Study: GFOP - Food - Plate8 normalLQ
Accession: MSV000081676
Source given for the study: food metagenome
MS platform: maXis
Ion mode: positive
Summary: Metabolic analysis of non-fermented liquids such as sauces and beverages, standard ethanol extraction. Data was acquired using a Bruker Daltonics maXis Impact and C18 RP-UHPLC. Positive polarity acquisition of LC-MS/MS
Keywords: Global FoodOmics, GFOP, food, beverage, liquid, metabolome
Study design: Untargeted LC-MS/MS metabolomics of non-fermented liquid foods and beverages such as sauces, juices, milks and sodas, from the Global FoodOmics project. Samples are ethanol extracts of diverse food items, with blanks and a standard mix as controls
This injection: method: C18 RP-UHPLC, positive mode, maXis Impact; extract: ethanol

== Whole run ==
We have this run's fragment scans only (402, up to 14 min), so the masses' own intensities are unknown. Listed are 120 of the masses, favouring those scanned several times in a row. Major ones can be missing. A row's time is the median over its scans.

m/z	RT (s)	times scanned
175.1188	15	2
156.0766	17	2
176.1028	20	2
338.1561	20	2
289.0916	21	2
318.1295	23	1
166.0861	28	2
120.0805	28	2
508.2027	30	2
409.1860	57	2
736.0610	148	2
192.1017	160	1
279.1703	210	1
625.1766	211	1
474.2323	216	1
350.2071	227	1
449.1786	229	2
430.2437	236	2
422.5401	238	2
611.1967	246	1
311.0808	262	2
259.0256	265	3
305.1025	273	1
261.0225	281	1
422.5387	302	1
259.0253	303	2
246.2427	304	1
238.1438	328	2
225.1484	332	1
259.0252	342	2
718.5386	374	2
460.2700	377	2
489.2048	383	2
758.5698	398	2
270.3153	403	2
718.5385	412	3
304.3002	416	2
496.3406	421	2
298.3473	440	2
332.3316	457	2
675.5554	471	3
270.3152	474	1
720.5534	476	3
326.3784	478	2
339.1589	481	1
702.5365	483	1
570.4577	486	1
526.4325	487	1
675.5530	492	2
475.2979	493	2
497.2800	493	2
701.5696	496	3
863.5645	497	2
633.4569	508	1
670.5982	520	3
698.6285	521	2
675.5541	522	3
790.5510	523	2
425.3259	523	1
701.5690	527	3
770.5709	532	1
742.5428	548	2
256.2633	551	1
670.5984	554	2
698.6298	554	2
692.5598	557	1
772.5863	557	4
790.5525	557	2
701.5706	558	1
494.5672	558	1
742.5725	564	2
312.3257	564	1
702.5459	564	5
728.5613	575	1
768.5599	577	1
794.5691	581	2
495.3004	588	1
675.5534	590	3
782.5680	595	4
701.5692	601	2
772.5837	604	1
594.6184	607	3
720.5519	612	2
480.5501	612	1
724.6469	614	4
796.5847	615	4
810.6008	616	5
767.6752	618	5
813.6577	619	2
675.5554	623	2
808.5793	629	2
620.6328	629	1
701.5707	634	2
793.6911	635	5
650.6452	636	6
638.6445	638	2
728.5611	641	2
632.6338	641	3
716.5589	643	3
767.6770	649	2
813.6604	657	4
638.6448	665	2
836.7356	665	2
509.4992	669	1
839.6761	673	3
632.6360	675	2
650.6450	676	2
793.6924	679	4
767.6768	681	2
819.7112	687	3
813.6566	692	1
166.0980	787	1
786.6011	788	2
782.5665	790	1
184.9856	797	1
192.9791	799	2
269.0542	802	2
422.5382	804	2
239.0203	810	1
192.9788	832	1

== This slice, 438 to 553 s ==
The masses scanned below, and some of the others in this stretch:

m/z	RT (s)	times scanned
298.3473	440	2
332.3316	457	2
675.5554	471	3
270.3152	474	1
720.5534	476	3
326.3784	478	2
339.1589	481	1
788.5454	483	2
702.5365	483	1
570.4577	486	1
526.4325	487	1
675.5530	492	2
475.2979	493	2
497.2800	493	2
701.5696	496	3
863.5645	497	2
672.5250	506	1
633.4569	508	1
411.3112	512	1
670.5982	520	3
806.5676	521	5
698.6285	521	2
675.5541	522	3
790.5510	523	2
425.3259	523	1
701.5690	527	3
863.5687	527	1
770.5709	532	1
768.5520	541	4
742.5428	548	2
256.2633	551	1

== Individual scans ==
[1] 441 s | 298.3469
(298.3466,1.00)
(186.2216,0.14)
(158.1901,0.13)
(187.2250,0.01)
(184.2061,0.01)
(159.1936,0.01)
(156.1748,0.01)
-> Ion formula C20H44N+; adduct and structure open. Likely class: Organonitrogen compounds.
Peak formulas, by exact mass: m/z 156.1748 C10H22N+ | m/z 158.1901 C10H24N+ | m/z 184.2061 C12H26N+ | m/z 186.2216 C12H28N+ | m/z 298.3466 precursor

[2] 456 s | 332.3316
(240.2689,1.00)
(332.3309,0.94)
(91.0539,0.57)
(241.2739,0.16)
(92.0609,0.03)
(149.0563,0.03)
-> [M]+ of C23H42N; a weak lead is Benzyl-dimethyl-tetradecylammonium, CCCCCCCCCCCCCC[N+](C)(C)Cc1ccccc1 or something close to it. Likely class: Benzene and substituted derivatives.
Peak formulas, by exact mass: m/z 91.0539 C7H7+ | m/z 240.2689 C16H34N+ (loss of C7H8) | m/z 332.3309 precursor

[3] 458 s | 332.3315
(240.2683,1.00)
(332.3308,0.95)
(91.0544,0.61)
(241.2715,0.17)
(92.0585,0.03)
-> Benzyl-dimethyl-tetradecylammonium, CCCCCCCCCCCCCC[N+](C)(C)Cc1ccccc1 or a close isomer (C23H42N, [M]+). Likely class: Benzene and substituted derivatives.
Peak formulas, by exact mass: m/z 91.0544 C7H7+ | m/z 240.2683 C16H34N+ (loss of C7H8) | m/z 332.3308 precursor

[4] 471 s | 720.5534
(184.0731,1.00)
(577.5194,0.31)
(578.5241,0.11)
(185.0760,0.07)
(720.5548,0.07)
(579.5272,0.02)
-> phosphatidylcholine; PC 31:0; C39H78NO8P; [M+H]+.
Peak formulas, by exact mass: m/z 184.0731 C5H15NO4P+ | m/z 577.5194 C37H69O4+ | m/z 720.5548 precursor

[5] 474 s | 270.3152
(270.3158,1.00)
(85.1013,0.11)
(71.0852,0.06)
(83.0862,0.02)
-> Ion formula C18H40N+; adduct and structure open. Likely class: Organonitrogen compounds.
Peak formulas, by exact mass: m/z 71.0852 C5H11+ | m/z 83.0862 C6H11+ | m/z 85.1013 C6H13+ | m/z 270.3158 precursor

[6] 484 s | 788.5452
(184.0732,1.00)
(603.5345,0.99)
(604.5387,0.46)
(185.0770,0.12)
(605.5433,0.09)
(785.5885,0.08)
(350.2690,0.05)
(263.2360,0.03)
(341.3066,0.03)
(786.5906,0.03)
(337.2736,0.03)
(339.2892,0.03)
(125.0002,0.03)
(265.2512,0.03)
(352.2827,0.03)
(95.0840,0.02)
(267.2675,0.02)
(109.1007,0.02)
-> PS 36:2, C42H78NO10P, [M+H]+; phosphatidylserine by its class-specific fragments. Sum composition; the individual chains are not resolved.
Peak formulas, by exact mass: m/z 350.2690 C21H36NO3+ | m/z 603.5345 C39H71O4+

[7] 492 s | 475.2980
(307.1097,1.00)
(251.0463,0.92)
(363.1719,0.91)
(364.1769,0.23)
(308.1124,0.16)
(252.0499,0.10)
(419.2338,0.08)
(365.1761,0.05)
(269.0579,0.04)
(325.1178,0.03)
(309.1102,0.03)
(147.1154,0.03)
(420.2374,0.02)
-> Ion C28H44O4P+, likely [M+H]+ of C28H43O4P; structure open.
Peak formulas, by exact mass: m/z 251.0463 C12H12O4P+ | m/z 307.1097 C16H20O4P+ | m/z 363.1719 C20H28O4P+ | m/z 419.2338 C24H36O4P+ (loss of C4H8)

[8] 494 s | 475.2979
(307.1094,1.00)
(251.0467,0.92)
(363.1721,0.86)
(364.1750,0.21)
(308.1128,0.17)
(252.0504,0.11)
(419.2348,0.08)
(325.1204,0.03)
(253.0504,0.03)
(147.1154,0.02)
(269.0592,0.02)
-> Ion C28H44O4P+, likely [M+H]+ of C28H43O4P; structure open. Likely class: Organic phosphoric acids and derivatives.
Peak formulas, by exact mass: m/z 251.0467 C12H12O4P+ | m/z 307.1094 C16H20O4P+ | m/z 363.1721 C20H28O4P+ | m/z 419.2348 C24H36O4P+ (loss of C4H8)

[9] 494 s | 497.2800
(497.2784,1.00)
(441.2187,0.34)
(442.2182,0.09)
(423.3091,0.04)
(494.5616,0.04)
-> Comes out with scan 7, and the two masses fit one molecule, C28H43O4P, as [M+H]+ there and [M+Na]+ here. The ion is then C28H43NaO4P+.

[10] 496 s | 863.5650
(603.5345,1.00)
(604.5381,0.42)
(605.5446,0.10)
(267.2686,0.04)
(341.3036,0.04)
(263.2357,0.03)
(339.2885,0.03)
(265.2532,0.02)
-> Ion C45H84O13P+, likely [M+H]+ of C45H83O13P; structure open. Likely class: Glycerophospholipids.
Peak formulas, by exact mass: m/z 603.5345 C39H71O4+

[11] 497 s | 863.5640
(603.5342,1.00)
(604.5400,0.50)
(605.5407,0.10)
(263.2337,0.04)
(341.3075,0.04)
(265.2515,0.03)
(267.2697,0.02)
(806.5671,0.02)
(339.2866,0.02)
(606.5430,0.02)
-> Ion C45H84O13P+, likely [M+H]+ of C45H83O13P; structure open. Likely class: Glycerophospholipids.
Peak formulas, by exact mass: m/z 603.5342 C39H71O4+

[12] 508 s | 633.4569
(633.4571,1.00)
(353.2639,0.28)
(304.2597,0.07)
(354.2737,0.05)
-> Ion formula probably C32H66NaO10+. Another ion of the same compound would help confirm this.
Peak formulas, by exact mass: m/z 353.2639 C19H38NaO4+ | m/z 633.4571 precursor

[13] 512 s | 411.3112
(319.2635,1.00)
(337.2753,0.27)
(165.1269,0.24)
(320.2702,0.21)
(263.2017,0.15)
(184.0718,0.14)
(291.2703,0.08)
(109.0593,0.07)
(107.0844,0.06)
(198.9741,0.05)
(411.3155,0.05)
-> Ion C24H43O5+, likely [M+H]+ of C24H42O5; structure open. Likely class: Fatty Acyls.
Peak formulas, by exact mass: m/z 107.0844 C8H11+ | m/z 165.1269 C11H17O+ | m/z 319.2635 C21H35O2+ (loss of C3H8O3) | m/z 320.2702 C21H36O2+•

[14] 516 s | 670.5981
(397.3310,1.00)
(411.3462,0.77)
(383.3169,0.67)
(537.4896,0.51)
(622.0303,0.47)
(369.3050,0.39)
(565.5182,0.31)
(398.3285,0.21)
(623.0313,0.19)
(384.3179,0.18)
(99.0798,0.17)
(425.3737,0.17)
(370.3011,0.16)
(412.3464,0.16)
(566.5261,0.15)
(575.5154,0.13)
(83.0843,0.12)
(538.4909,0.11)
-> Ion formula C40H80NO6+; adduct and structure open. Likely class: Glycerolipids.
Peak formulas, by exact mass: m/z 99.0798 C6H11O+ | m/z 383.3169 C23H43O4+ | m/z 397.3310 C24H45O4+ | m/z 411.3462 C25H47O4+ | m/z 565.5182 C36H69O4+

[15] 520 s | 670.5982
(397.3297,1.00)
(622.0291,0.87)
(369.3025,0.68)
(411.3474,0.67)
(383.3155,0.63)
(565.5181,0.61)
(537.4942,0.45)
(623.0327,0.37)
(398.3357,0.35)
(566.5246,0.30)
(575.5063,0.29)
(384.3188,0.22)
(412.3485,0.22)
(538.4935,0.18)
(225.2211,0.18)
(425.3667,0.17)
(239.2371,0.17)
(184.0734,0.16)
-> Ion C40H80NO6+, likely [M+NH4]+ of C40H76O6; structure open. Likely class: Glycerolipids.
Peak formulas, by exact mass: m/z 225.2211 C15H29O+ | m/z 239.2371 C16H31O+ | m/z 383.3155 C23H43O4+ | m/z 397.3297 C24H45O4+ | m/z 411.3474 C25H47O4+ | m/z 565.5181 C36H69O4+

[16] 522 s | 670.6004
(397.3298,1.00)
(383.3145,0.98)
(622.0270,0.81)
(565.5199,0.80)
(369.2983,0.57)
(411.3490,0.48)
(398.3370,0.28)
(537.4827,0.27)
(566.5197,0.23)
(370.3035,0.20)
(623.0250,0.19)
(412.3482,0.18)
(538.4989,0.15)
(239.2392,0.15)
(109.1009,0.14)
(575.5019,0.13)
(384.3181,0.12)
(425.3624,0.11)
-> Level 3: TG 37:0 | C40H76O6 | [M+NH4]+.
Peak formulas, by exact mass: m/z 109.1009 C8H13+ | m/z 369.2983 C22H41O4+ | m/z 383.3145 C23H43O4+ | m/z 397.3298 C24H45O4+ | m/z 425.3624 C26H49O4+ | m/z 538.4989 C37H64NO+ | m/z 565.5199 C36H69O4+ | m/z 575.5019 C37H67O4+

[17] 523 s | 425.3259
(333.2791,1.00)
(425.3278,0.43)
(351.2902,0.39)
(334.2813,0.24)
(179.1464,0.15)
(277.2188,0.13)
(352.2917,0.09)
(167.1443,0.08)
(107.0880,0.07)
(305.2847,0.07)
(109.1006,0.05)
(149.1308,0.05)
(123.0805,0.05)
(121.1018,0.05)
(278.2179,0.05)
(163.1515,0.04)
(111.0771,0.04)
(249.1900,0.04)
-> Ranked ion formulas (unconfirmed): C25H45O5+, score 0.64. The first would be C25H44O5 as [M+H]+. If C25H45O5+: assigned ions: 351.2902 C22H39O3+, 333.2791 C22H37O2+, 305.2847 C21H37O+, 123.0805 C8H11O+, 121.1018 C9H13+, 109.1006 C8H13+. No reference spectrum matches.

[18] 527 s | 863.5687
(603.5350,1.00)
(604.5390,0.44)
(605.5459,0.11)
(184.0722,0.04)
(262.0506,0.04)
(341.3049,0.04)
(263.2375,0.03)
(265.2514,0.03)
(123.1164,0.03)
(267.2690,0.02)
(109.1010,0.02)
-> Ion C45H84O13P+, likely [M+H]+ of C45H83O13P; structure open. Likely class: Glycerophospholipids.
Peak formulas, by exact mass: m/z 603.5350 C39H71O4+

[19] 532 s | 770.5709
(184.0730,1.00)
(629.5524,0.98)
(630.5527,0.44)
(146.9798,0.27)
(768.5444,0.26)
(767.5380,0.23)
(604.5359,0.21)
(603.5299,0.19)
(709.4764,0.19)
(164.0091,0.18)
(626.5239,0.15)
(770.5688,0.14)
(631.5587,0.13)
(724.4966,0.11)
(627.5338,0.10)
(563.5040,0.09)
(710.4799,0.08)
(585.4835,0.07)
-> Ion formula C43H81NO8P+; adduct and structure open. Likely class: Glycerophospholipids.
Peak formulas, by exact mass: m/z 184.0730 C5H15NO4P+ | m/z 563.5040 C36H67O4+ | m/z 626.5239 C37H73NO4P+ | m/z 627.5338 C41H71O4+ | m/z 629.5524 C41H73O4+ | m/z 770.5688 precursor

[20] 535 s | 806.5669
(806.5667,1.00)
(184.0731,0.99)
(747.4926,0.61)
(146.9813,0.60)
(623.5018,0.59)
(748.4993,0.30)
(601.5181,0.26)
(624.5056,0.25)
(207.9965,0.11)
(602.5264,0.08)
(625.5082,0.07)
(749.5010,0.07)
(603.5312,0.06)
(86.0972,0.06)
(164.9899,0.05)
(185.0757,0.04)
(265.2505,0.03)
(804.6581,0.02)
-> Ion C46H81NO8P+, likely [M+H]+ of C46H80NO8P; structure open. Likely class: Glycerophospholipids.
Peak formulas, by exact mass: m/z 86.0972 C5H12N+ | m/z 184.0731 C5H15NO4P+ | m/z 601.5181 C39H69O4+ | m/z 603.5312 C39H71O4+ | m/z 747.4926 C43H72O8P+ (loss of C3H9N) | m/z 748.4993 C43H73O8P+• | m/z 806.5667 precursor

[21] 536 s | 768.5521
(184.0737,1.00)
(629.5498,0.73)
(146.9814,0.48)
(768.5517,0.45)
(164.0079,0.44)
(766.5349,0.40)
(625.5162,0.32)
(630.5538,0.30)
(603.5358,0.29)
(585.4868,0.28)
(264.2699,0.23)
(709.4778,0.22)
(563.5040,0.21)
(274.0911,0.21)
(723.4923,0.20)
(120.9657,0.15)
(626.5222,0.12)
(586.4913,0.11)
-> Ion formula probably C43H79NO8P+. Likely class: Glycerophospholipids.
Peak formulas, by exact mass: m/z 184.0737 C5H15NO4P+ | m/z 563.5040 C36H67O4+ | m/z 585.4868 C38H65O4+ | m/z 603.5358 C39H71O4+ | m/z 629.5498 C41H73O4+ | m/z 709.4778 C40H70O8P+ (loss of C3H9N) | m/z 723.4923 C41H72O8P+ (loss of C2H7N) | m/z 768.5517 precursor

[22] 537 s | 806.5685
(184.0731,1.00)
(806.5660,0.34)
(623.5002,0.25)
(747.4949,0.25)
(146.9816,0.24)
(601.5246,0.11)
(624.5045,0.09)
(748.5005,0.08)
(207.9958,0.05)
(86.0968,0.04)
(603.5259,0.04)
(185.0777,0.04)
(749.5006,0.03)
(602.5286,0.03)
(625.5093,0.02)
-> Ion C46H81NO8P+, likely [M+H]+ of C46H80NO8P; structure open.
Peak formulas, by exact mass: m/z 86.0968 C5H12N+ | m/z 184.0731 C5H15NO4P+ | m/z 747.4949 C43H72O8P+ (loss of C3H9N) | m/z 806.5660 precursor

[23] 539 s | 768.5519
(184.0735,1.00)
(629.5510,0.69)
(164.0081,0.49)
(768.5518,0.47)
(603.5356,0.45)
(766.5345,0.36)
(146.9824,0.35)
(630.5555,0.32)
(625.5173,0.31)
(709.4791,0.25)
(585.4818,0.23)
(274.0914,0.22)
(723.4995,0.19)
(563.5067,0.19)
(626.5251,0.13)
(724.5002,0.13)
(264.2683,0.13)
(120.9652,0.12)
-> Ion formula probably C43H79NO8P+.
Peak formulas, by exact mass: m/z 184.0735 C5H15NO4P+ | m/z 264.2683 C18H34N+ | m/z 563.5067 C39H65NO+• | m/z 603.5356 C39H71O4+ | m/z 626.5251 C37H73NO4P+ | m/z 629.5510 C41H73O4+ | m/z 709.4791 C40H70O8P+ (loss of C3H9N) | m/z 724.5002 C41H73O8P+• | m/z 768.5518 precursor

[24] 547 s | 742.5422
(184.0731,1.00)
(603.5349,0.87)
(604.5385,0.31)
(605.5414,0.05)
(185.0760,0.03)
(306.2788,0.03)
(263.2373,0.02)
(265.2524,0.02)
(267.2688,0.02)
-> Ion formula probably C41H77NO8P+.
Peak formulas, by exact mass: m/z 184.0731 C5H15NO4P+ | m/z 603.5349 C39H71O4+

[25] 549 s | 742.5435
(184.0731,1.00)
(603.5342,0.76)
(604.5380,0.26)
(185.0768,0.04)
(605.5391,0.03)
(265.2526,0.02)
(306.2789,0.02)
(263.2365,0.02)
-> Ion formula probably C41H77NO8P+.
Peak formulas, by exact mass: m/z 184.0731 C5H15NO4P+ | m/z 603.5342 C39H71O4+

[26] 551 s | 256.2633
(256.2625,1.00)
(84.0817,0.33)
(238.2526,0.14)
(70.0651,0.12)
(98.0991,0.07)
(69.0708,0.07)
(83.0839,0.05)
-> Ion formula C16H34NO+; adduct and structure open. This scan alone may not settle the call.

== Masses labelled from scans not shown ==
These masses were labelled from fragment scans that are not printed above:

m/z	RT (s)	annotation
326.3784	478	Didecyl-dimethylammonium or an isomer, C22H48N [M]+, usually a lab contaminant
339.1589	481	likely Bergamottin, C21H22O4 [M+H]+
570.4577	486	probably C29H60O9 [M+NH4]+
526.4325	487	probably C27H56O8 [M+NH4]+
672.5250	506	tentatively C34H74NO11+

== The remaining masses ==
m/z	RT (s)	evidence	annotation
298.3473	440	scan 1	C20H44N+
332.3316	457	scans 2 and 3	Benzyl-dimethyl-tetradecylammonium or an isomer, C23H42N [M]+, usually a lab contaminant
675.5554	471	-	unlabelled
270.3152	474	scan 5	C18H40N+
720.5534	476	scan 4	PC 31:0, C39H78NO8P [M+H]+
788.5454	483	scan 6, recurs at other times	PS 36:2, C42H78NO10P [M+H]+ (perhaps background, or a peak's tail)
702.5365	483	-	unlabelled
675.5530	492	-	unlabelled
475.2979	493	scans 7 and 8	probably C28H43O4P [M+H]+
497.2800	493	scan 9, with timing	probably [M+Na]+ of the molecule that gives 475.2979 (C28H43O4P)
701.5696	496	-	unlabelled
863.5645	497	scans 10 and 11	probably C45H83O13P [M+H]+
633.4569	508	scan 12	tentatively C32H66NaO10+
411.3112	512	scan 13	probably C24H42O5 [M+H]+
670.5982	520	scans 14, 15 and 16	TG 37:0, C40H76O6 [M+NH4]+
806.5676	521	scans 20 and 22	probably C46H80NO8P [M+H]+
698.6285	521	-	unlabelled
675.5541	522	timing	probably [M+Na]+ of the molecule that gives 670.5982 (TG 37:0)
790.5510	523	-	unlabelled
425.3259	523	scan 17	unlabelled
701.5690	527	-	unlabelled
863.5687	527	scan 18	probably C45H83O13P [M+H]+
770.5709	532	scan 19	C43H81NO8P+
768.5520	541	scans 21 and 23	tentatively C43H79NO8P+
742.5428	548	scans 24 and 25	tentatively C41H77NO8P+
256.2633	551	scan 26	probably C16H34NO+

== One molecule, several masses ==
- At 493 s, 2 masses probably come from one molecule, C28H43O4P: 475.2979 [M+H]+ and 497.2800 [M+Na]+.
- At 520 s, 2 masses probably come from one molecule, TG 37:0 (C40H76O6): 670.5982 [M+NH4]+ and 675.5541 [M+Na]+.